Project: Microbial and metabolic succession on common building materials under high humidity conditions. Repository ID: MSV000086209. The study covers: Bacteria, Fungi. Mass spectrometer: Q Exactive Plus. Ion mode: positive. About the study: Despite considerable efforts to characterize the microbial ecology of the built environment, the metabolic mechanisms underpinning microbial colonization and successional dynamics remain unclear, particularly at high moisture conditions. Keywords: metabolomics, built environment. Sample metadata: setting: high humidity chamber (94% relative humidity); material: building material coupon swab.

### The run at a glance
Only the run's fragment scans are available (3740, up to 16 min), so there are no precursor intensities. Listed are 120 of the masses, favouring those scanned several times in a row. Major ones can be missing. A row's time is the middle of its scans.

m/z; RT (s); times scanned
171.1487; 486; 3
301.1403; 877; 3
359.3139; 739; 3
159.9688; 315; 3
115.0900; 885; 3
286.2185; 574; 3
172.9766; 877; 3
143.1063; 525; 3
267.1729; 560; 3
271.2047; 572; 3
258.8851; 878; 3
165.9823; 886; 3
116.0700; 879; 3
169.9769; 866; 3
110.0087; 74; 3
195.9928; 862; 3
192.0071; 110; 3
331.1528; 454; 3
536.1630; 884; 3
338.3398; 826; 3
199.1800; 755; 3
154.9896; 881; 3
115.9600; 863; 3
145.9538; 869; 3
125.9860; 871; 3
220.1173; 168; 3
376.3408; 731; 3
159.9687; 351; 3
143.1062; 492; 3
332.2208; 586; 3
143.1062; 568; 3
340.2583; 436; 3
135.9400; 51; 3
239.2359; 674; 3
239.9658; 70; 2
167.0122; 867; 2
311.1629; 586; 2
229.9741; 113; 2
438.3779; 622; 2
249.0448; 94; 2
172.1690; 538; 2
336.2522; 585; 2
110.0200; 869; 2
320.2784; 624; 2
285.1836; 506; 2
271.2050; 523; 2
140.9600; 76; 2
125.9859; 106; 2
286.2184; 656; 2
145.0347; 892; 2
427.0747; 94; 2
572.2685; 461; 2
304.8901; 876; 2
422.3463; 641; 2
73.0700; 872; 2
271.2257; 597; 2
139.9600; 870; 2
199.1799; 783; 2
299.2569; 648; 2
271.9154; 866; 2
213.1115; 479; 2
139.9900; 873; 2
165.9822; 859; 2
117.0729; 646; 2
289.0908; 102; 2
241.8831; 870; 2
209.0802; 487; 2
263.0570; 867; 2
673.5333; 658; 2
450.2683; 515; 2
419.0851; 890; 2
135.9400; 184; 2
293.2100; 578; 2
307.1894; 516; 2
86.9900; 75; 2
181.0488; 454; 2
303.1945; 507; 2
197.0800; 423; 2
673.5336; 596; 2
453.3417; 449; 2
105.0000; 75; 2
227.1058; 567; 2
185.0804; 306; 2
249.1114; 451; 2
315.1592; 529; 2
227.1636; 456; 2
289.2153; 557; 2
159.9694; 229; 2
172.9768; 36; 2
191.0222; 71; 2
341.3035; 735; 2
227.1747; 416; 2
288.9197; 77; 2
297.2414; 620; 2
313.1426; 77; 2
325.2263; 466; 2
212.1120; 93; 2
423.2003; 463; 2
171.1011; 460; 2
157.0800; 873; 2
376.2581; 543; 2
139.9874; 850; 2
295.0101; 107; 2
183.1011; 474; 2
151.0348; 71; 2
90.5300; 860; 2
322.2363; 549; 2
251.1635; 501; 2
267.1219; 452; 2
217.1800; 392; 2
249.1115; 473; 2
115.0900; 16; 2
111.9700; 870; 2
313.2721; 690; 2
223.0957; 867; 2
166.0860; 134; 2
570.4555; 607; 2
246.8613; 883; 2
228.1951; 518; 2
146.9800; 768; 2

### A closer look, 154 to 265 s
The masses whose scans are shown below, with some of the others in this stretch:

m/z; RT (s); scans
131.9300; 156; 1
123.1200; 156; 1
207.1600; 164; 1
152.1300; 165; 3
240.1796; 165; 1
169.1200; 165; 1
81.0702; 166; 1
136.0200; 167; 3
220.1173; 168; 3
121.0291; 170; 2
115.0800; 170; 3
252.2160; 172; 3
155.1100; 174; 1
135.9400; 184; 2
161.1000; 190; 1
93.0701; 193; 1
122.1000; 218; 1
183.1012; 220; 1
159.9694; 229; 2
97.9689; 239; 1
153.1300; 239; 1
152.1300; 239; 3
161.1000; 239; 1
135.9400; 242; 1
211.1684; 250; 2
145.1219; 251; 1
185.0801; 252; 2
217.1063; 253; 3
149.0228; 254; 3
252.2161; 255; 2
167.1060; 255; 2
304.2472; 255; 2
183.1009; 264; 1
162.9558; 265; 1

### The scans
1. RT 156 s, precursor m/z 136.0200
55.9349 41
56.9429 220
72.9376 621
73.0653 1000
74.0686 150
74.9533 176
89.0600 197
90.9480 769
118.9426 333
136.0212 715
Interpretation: Unknown.

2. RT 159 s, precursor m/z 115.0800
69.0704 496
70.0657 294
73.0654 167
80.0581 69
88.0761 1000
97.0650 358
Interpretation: No confident match or formula.

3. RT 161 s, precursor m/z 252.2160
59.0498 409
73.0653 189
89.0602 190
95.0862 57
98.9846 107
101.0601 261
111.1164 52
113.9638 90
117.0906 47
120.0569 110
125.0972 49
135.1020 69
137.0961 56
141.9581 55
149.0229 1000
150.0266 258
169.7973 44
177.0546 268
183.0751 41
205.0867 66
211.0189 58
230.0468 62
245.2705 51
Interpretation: Low-mass fragments fit 135.1020 C6H15O3+.

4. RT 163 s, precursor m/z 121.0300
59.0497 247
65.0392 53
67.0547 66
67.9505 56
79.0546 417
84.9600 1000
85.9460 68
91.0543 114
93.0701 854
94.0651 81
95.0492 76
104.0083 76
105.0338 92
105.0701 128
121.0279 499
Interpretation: Tentative composition C7H5O2+. Some main peaks are unassigned, so the spectrum may be mixed.

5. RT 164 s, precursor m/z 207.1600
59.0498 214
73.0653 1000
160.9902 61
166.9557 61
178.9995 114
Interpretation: Low-mass fragments fit 73.0653 C4H9O+, 59.0498 C3H7O+.

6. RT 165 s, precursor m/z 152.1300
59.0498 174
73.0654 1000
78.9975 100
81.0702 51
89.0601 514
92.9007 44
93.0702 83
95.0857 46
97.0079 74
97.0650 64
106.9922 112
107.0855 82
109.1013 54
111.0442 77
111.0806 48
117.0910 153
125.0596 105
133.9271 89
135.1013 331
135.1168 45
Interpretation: Low-mass fragments fit 109.1013 C8H13+, 107.0855 C8H11+, 93.0702 C7H9+, 81.0702 C6H9+.

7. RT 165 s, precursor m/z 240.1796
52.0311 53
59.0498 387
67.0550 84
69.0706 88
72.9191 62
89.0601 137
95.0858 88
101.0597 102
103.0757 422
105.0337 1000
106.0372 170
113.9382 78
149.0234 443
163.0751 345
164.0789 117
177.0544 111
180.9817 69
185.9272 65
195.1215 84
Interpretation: Composition C10H26NO5+; not identified further.

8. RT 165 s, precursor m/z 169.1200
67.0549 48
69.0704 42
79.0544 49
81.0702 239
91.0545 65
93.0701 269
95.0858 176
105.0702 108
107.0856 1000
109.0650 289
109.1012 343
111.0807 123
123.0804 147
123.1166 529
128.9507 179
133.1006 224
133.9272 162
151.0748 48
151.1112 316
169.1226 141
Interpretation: Likely formula C10H16O2 ([M+H]+, ion C10H17O2+). (p = 0.86)

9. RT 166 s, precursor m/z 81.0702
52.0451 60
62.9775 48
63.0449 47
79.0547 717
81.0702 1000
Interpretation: Tentative composition C6H9+.

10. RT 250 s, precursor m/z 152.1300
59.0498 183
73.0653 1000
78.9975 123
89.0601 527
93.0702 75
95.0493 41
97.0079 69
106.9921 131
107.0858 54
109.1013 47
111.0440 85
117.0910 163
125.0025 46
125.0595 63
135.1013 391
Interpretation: Low-mass fragments fit 107.0858 C8H11+, 93.0702 C7H9+.

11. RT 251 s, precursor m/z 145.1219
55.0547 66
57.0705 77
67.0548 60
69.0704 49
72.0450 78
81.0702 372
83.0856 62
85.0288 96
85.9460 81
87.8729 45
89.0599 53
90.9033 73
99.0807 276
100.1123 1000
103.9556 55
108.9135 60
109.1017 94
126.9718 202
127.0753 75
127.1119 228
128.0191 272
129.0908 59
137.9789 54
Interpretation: Likely formula C8H16O2 ([M+H]+, ion C8H17O2+). Some main peaks are unassigned, so the spectrum may be mixed.

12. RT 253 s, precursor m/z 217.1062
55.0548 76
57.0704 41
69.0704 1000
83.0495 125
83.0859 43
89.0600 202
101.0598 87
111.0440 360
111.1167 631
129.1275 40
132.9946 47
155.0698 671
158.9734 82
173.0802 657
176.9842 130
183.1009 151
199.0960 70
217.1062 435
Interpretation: Likely formula C10H16O5 ([M+H]+, ion C10H17O5+). (p = 0.88)

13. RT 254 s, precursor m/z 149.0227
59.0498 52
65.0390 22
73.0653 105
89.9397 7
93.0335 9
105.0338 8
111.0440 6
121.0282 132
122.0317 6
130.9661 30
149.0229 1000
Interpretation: Composition C8H5O3+; not identified further. A better scan would help confirm this.

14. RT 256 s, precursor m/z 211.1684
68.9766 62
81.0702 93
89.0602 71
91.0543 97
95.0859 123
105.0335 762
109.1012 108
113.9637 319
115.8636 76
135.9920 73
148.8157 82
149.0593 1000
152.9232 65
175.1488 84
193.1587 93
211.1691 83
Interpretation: Likely formula C13H22O2 ([M+H]+, ion C13H23O2+). Some main peaks are unassigned, so the spectrum may be mixed.

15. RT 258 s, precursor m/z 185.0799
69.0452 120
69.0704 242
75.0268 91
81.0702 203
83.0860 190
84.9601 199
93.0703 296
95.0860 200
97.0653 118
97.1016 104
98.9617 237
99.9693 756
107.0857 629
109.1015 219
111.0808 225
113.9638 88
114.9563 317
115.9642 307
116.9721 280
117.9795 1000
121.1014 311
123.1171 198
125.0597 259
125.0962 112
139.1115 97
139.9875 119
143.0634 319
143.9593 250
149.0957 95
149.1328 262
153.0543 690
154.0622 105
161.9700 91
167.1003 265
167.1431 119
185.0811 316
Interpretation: Likely formula C9H12O4 ([M+H]+, ion C9H13O4+). Some main peaks are unassigned, so the spectrum may be mixed.

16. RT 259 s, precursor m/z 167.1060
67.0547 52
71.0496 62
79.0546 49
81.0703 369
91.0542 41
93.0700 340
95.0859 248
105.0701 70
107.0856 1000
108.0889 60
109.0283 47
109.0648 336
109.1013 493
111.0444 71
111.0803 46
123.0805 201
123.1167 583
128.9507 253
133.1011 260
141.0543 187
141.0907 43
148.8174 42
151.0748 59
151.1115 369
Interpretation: Likely formula C10H14O2 ([M+H]+, ion C10H15O2+). (p = 0.76).
Possible structures for C10H14O2 [M+H]+ (probability):
Nepetalactone, CC1=COC(=O)C2C(C)CCC12 7%
Wine lactone, CC1=CC2OC(=O)C(C)C2CC1 4%
something else 89%

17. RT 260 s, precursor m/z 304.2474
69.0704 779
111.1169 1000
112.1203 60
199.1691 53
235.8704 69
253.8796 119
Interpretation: [M+NH4]+ of C16H30O4; best candidate, uncertain: 2,2,4-Trimethyl-1,3-pentadienol diisobutyrate, CC(C)C(=O)OCC(C)(C)C(OC(=O)C(C)C)C(C)C. (p = 0.65).
Possible structures for C16H30O4 [M+NH4]+ (probability):
2,2,4-Trimethyl-1,3-pentadienol diisobutyrate, CC(C)C(=O)OCC(C)(C)C(OC(=O)C(C)C)C(C)C 65%
(3-butanoyloxy-2,2,4-trimethylpentyl) butanoate, CCCC(=O)OCC(C)(C)C(OC(=O)CCC)C(C)C 4%
something else 31%

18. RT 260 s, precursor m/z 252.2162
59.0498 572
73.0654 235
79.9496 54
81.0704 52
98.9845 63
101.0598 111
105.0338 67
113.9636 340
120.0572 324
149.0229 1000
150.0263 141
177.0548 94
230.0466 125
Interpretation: Tentative composition C12H30NO4+. The call may need more than this one scan. Some main peaks are unassigned, so the spectrum may be mixed.

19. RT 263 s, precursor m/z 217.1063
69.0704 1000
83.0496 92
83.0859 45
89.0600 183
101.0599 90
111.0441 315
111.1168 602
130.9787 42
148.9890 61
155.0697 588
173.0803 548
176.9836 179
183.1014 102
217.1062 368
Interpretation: Likely formula C10H16O5 ([M+H]+, ion C10H17O5+). (p = 0.88)

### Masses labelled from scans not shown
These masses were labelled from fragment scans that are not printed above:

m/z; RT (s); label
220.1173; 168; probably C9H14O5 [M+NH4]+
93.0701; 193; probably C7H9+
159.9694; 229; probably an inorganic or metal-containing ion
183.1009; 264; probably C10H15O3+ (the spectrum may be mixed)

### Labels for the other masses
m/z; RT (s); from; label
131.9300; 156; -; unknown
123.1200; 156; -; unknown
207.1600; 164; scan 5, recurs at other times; unknown (perhaps background, or a peak's tail)
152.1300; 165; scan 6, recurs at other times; unknown (perhaps background, or a peak's tail)
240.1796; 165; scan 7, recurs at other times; probably C10H26NO5+ (perhaps background, or a peak's tail)
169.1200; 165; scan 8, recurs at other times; probably C10H16O2 [M+H]+ (perhaps background, or a peak's tail)
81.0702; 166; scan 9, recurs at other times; tentatively C6H9+ (perhaps background, or a peak's tail)
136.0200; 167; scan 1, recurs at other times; unknown (perhaps background, or a peak's tail)
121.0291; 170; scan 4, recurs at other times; tentatively C7H5O2+ (the spectrum may be mixed) (perhaps background, or a peak's tail)
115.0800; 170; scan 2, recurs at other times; unknown (perhaps background, or a peak's tail)
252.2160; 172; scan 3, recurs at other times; unknown (perhaps background, or a peak's tail)
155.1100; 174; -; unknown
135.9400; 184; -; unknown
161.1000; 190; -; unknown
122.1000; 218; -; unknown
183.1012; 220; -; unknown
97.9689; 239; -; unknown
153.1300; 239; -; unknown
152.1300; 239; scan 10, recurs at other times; unknown (perhaps background, or a peak's tail)
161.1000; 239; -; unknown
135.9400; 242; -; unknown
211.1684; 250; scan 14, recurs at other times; probably C13H22O2 [M+H]+ (the spectrum may be mixed) (perhaps background, or a peak's tail)
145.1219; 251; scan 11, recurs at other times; probably C8H16O2 [M+H]+ (the spectrum may be mixed) (perhaps background, or a peak's tail)
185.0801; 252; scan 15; probably C9H12O4 [M+H]+ (the spectrum may be mixed)
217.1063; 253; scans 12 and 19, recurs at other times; probably C10H16O5 [M+H]+ (perhaps background, or a peak's tail)
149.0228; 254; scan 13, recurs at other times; probably C8H5O3+ (perhaps background, or a peak's tail)
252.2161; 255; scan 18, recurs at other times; tentatively C12H30NO4+ (the spectrum may be mixed) (perhaps background, or a peak's tail)
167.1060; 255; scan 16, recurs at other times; probably C10H14O2 [M+H]+ (perhaps background, or a peak's tail)
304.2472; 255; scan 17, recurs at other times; tentatively 2,2,4-Trimethyl-1,3-pentadienol diisobutyrate, C16H30O4 [M+NH4]+, usually a lab contaminant (perhaps background, or a peak's tail)
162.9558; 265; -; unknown